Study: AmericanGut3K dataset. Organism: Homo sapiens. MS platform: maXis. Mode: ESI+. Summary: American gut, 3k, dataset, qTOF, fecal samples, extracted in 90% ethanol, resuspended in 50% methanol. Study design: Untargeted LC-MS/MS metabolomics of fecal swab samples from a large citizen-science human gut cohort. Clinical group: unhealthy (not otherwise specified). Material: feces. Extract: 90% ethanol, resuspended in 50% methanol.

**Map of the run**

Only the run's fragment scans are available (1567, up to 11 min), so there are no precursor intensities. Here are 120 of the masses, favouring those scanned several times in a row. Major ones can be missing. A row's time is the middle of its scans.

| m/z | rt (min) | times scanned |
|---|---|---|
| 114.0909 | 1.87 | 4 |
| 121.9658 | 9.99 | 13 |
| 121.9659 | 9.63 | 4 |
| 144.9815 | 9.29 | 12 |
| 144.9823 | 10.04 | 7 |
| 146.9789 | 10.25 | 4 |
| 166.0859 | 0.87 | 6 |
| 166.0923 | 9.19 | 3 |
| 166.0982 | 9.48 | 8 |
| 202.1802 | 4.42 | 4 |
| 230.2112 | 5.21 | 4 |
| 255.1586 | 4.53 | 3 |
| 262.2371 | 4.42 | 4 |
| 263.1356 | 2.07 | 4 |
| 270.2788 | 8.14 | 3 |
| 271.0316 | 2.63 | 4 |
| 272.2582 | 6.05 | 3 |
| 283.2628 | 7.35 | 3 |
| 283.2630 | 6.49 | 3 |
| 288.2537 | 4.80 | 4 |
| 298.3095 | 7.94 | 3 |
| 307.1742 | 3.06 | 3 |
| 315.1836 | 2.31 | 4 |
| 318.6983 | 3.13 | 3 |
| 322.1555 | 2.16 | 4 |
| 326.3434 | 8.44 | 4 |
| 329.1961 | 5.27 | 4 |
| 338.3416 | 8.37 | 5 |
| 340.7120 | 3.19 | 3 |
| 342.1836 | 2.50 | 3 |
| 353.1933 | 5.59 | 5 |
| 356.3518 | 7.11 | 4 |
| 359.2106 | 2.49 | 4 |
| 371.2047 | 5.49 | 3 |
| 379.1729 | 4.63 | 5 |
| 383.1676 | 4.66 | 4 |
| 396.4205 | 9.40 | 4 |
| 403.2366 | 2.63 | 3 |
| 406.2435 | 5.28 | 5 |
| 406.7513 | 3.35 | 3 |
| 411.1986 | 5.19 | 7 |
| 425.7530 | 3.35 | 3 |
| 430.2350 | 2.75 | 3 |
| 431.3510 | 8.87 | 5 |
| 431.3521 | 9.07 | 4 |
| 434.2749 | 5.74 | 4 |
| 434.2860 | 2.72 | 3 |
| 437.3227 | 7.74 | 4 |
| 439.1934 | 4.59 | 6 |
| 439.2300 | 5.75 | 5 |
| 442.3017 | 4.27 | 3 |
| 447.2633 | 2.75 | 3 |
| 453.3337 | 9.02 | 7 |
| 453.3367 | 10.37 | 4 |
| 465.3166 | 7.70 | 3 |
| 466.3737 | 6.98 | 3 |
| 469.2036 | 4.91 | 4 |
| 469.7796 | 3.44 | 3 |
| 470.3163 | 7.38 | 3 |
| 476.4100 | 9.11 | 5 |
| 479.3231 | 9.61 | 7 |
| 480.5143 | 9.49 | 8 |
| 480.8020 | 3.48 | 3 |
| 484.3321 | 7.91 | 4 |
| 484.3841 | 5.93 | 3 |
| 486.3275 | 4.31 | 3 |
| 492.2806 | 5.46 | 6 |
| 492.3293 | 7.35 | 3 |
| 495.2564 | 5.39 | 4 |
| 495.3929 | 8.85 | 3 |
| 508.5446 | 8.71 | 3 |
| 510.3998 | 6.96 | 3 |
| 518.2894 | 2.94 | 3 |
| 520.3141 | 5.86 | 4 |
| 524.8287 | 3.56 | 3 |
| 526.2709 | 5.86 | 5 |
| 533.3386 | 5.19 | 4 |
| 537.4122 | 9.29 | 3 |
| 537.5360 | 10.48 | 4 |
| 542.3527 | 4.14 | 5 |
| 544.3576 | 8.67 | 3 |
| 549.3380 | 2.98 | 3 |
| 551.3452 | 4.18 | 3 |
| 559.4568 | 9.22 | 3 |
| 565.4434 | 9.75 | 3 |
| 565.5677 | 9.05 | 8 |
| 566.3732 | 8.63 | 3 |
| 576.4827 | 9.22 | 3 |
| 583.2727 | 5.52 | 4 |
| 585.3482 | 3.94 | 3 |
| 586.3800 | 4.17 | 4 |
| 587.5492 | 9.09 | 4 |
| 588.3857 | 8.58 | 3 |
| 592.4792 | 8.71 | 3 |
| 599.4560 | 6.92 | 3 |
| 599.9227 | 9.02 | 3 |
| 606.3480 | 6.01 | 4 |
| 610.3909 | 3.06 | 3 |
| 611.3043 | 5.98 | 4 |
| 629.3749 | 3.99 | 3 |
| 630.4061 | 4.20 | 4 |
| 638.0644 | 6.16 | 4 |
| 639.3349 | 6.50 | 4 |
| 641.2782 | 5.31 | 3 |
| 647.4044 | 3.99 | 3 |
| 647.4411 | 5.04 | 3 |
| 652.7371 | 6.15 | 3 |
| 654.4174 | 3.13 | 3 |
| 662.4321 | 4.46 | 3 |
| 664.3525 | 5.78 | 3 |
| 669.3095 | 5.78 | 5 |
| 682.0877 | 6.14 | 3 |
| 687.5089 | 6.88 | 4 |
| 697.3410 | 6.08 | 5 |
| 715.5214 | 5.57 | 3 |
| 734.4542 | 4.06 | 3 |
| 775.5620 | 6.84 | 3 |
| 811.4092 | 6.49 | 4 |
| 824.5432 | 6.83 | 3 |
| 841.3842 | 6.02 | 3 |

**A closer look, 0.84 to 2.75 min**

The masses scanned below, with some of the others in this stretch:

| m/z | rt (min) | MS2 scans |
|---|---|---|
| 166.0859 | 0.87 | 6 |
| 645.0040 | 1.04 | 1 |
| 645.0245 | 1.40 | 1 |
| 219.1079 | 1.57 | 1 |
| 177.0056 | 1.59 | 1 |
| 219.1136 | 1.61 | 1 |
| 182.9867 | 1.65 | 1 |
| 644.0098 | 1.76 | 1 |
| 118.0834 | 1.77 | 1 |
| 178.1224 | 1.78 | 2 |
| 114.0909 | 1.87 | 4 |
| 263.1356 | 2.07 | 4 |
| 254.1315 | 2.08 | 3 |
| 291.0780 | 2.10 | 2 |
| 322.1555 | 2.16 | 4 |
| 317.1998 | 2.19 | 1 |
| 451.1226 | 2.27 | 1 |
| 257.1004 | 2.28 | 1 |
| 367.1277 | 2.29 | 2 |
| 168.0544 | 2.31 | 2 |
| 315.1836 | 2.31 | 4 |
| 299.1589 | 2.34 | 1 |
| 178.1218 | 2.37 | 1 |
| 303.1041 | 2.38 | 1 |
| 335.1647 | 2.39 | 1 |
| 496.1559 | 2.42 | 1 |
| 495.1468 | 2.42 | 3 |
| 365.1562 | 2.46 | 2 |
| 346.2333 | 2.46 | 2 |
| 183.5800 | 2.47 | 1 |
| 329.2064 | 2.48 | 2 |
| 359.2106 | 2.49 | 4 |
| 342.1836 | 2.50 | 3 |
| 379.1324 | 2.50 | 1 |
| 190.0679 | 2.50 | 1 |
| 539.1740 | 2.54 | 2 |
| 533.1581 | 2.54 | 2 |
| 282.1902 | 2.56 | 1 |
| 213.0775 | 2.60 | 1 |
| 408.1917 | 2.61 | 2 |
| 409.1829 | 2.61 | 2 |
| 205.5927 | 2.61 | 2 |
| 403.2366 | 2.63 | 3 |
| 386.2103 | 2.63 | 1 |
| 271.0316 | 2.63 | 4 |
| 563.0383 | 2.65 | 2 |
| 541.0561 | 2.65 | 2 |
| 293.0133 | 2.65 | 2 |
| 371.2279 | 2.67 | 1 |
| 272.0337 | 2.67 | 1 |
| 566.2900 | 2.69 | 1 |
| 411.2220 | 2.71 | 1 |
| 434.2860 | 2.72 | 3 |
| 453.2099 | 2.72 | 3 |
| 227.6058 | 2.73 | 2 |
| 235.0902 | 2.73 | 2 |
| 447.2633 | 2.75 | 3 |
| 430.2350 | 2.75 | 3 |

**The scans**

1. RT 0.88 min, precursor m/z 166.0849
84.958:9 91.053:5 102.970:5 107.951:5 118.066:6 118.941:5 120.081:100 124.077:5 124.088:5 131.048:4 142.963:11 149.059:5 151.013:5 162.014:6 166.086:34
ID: [M+H]+ of C9H11NO2; best candidate, uncertain: Phenylalanine, NC(Cc1ccccc1)C(=O)O. This scan alone may not settle the call.
Peaks: 166.086 C9H12NO2+ precursor; 149.059 C9H9O2+ (NH3 lost); 131.048 C9H7O+ (H2O + NH3 lost); 120.081 C8H10N+ (CH2O2 lost); 118.066 C8H8N+ (CH4O2 lost)
Possible structures for C9H11NO2 [M+H]+ (probability): Phenylalanine, NC(Cc1ccccc1)C(=O)O (0.62); none of these (0.38)

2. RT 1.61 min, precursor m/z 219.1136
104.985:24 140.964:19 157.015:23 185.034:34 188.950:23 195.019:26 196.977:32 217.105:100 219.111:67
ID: Best ion formula, uncertain: C12H15N2O2+. This scan alone may not settle the call.

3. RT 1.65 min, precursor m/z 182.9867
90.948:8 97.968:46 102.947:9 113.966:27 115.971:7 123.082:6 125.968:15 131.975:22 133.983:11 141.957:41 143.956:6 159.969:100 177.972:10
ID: Likely inorganic or metal-containing ion.

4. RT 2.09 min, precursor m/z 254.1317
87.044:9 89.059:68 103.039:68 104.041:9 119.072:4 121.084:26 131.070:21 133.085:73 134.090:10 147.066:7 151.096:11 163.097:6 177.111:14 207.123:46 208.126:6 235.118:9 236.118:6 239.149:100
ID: No confident formula. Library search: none.

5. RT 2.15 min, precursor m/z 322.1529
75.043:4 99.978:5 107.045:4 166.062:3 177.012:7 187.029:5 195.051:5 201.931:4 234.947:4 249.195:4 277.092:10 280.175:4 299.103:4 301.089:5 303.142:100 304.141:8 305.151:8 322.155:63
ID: Best ion formula, uncertain: C19H20N3O2+. This scan alone may not settle the call.

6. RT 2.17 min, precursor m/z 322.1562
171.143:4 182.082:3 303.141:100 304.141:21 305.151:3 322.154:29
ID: Best ion formula, uncertain: C19H20N3O2+. This scan alone may not settle the call.

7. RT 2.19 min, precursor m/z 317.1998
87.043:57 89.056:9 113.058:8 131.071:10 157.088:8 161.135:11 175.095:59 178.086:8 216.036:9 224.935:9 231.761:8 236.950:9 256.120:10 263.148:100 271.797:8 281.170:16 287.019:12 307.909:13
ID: By mass alone: 87.043 C4H7O2+. No confident formula. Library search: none.

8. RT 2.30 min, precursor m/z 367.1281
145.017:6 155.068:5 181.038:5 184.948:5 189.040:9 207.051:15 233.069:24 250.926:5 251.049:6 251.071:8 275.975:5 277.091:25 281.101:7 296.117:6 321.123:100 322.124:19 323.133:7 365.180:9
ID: Best ion formula, uncertain: C20H19N2O5+. This scan alone may not settle the call.
Peaks: 321.123 C19H17N2O3+ (CH2O2 lost); 251.071 C16H11O3+; 233.069 C12H11NO4+•; 207.051 C10H9NO4+•

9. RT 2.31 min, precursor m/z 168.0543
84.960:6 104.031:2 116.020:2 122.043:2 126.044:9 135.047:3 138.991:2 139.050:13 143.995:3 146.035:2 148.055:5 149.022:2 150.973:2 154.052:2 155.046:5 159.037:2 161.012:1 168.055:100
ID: Mass differences fit C2H2O to 126.044. By mass alone: 139.050 C6H7N2O2+. No confident formula. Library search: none.

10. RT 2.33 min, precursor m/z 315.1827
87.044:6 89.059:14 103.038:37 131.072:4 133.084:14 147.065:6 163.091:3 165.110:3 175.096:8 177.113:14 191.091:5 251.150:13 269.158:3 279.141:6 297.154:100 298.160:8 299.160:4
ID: Reads as magnesium adduct ion (MgC15H31O3S+).

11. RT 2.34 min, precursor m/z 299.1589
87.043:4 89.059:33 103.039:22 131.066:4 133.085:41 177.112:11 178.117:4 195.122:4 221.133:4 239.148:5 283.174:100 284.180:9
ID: By mass alone: 103.039 C4H7O3+, 89.059 C4H9O2+. No confident formula. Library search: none.

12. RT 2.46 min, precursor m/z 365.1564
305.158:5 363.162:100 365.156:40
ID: Best ion formula, uncertain: C14H30KO8+. This ion alone may not settle the call. Much of the strong signal is not assigned to this ion.

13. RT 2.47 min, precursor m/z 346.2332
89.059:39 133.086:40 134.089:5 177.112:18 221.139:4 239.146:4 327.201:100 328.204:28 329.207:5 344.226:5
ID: [M+NH4]+ of C14H30O8; a weak lead is heptaethylene glycol, OCCOCCOCCOCCOCCOCCOCCO or something close to it. The selected precursor is its M+2 isotope peak.

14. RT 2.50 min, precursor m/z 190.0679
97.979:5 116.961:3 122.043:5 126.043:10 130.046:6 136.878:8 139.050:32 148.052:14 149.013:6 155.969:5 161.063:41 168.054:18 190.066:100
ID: Mass differences fit C2H4O2 to 130.046. No confident formula. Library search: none.

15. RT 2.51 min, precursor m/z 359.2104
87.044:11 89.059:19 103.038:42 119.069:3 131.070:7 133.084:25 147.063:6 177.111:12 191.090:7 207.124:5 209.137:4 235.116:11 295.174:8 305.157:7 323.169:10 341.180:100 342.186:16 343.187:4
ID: Reads as magnesium adduct ion (MgC17H35O4S+).

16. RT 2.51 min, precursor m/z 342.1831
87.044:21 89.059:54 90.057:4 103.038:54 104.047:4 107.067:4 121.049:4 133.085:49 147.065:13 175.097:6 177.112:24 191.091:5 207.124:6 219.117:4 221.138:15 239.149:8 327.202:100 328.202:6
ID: Reads as magnesium adduct ion (MgC18H28N3S+).

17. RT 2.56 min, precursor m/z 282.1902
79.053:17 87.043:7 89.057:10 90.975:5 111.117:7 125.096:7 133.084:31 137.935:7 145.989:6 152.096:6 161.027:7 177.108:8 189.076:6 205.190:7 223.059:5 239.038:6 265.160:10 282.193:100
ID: By mass alone: 111.117 C8H15+, 79.053 C6H7+. No confident formula. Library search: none.

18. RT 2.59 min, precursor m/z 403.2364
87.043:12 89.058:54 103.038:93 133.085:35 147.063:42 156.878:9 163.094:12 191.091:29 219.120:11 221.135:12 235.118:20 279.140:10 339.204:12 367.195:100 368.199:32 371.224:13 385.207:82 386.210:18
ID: Likely metal adduct ion.

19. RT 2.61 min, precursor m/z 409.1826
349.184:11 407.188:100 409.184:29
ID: Best ion formula, uncertain: C16H34KO9+. This ion alone may not settle the call. Much of the strong signal is not assigned to this ion.

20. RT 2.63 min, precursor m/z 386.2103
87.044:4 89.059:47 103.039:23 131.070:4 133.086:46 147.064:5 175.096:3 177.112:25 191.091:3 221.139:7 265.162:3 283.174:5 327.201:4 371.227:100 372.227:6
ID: Reads as magnesium adduct ion (MgC13H34N2O9+).

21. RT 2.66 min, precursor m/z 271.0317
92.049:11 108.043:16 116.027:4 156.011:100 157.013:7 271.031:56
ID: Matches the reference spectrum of sulfamethizole. Formula C9H10N4O2S2, ion [M+H]+, structure Cc1nnc(NS(=O)(=O)c2ccc(N)cc2)s1. (Benzene and substituted derivatives).
Peaks: 271.031 C9H11N4O2S2+ precursor; 156.011 C6H6NO2S+ from *S(=O)(=O)c1ccc(N)cc1; 116.027 C3H6N3S+; 108.043 C6H6NO+; 92.049 C6H6N+ from *c1ccc(N)cc1

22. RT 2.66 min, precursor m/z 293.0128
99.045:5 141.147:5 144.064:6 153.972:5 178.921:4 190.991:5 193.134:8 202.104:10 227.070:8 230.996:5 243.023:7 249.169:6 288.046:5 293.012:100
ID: Appears at about the same time as scan 21, and together they fit one molecule, C9H10N4O2S2, as [M+H]+ there and [M+Na]+ here. That would make the ion C9H10N4NaO2S2+.

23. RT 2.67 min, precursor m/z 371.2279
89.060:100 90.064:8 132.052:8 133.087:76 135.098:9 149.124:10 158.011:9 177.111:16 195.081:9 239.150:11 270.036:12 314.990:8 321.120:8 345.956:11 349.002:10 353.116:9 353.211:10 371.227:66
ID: Best ion formula, uncertain: C16H35O9+.

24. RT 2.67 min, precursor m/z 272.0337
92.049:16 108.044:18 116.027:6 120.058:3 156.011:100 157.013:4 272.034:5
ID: [M+H]+ of C9H10N4O2S2; best candidate, uncertain: sulfamethizole, Cc1nnc(NS(=O)(=O)c2ccc(N)cc2)s1. The selected precursor is its M+1 isotope peak.

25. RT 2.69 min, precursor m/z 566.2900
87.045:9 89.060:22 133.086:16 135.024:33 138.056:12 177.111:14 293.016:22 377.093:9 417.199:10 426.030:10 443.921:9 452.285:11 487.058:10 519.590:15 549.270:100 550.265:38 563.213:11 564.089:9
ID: By mass alone: 138.056 C7H8NO2+, 133.086 C6H13O3+, 89.060 C4H9O2+, 87.045 C4H7O2+. No confident formula. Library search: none.

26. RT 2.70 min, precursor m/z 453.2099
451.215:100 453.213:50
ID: Best ion formula, uncertain: C24H31F2O6+. This scan alone may not settle the call. Much of the strong signal is not assigned to this ion.

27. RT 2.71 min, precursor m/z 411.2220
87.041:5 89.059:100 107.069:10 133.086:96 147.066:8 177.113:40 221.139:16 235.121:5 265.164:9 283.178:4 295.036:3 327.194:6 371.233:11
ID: Best ion formula, uncertain: C18H35O10+. This scan alone may not settle the call.
Peaks: 265.164 C12H25O6+; 221.139 C10H21O5+; 133.086 C6H13O3+; 107.069 C4H11O3+; 89.059 C4H9O2+

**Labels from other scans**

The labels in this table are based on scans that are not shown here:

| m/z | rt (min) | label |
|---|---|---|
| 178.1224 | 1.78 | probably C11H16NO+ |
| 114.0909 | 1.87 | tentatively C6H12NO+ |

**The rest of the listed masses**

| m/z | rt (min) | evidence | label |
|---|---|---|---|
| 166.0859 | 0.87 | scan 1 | tentatively Phenylalanine, C9H11NO2 [M+H]+ |
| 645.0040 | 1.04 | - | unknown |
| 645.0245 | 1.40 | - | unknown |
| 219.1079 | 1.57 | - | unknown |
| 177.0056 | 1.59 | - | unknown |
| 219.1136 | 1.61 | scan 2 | tentatively C12H15N2O2+ |
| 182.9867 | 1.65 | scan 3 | probably an inorganic or metal-containing ion |
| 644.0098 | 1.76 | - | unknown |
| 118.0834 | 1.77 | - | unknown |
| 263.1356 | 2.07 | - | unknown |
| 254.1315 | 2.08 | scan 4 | unknown |
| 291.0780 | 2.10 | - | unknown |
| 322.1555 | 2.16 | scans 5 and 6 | tentatively C19H20N3O2+ |
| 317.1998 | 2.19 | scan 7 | unknown |
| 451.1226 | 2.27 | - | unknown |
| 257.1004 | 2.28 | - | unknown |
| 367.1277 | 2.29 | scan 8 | tentatively C20H19N2O5+ |
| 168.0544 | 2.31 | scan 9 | unknown |
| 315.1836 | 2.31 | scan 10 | probably a magnesium adduct ion, in a PEG-type series, so probably a contaminant |
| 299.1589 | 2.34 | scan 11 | unknown |
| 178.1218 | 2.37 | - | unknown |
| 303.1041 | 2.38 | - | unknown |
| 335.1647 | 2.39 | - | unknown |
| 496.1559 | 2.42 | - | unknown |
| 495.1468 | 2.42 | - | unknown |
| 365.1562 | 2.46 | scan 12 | tentatively C14H30KO8+ (the spectrum may be mixed), in a PEG-type series, so probably a contaminant |
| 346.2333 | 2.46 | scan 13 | perhaps an isotope peak of C14H34NO8+ |
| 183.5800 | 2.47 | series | likely an ethoxylated polymer, in a series 44.026 Da apart in neutral mass |
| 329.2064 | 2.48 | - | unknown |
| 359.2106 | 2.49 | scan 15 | probably a magnesium adduct ion, in a PEG-type series, so probably a contaminant |
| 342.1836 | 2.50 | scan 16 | probably a magnesium adduct ion, in a PEG-type series, so probably a contaminant |
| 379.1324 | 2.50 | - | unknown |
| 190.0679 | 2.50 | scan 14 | unknown |
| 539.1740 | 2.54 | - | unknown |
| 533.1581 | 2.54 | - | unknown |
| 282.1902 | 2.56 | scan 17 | unknown |
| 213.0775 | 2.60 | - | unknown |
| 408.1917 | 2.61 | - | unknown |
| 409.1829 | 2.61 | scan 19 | tentatively C16H34KO9+ (the spectrum may be mixed), in a PEG-type series, so probably a contaminant |
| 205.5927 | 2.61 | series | likely an ethoxylated polymer, in a series 44.026 Da apart in neutral mass |
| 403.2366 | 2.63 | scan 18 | probably a metal adduct ion, in a PEG-type series, so probably a contaminant |
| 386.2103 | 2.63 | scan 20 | probably a magnesium adduct ion, in a PEG-type series, so probably a contaminant |
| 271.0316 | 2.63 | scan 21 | putatively sulfamethizole, C9H10N4O2S2 [M+H]+, often an added standard |
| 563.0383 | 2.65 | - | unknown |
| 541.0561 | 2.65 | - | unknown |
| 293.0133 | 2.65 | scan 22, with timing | probably [M+Na]+ of the molecule that gives 271.0316 (putatively sulfamethizole), often an added standard |
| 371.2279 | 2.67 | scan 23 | tentatively C16H35O9+ |
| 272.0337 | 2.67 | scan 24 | perhaps an isotope peak of C9H11N4O2S2+ |
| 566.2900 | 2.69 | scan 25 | unknown |
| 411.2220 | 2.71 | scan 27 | tentatively C18H35O10+ |
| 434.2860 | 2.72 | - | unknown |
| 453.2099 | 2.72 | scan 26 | tentatively C24H31F2O6+ (the spectrum may be mixed), in a PEG-type series, so probably a contaminant |
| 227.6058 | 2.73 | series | likely an ethoxylated polymer, in a series 44.026 Da apart in neutral mass |
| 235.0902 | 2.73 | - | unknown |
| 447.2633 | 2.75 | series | likely an ethoxylated polymer, in a series 44.026 Da apart in neutral mass |
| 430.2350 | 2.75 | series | likely an ethoxylated polymer, in a series 44.026 Da apart in neutral mass |

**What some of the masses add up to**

- At 2.63 min, 2 masses probably come from one molecule, putatively sulfamethizole (C9H10N4O2S2), often an added standard: 271.0316 [M+H]+ and 293.0133 [M+Na]+.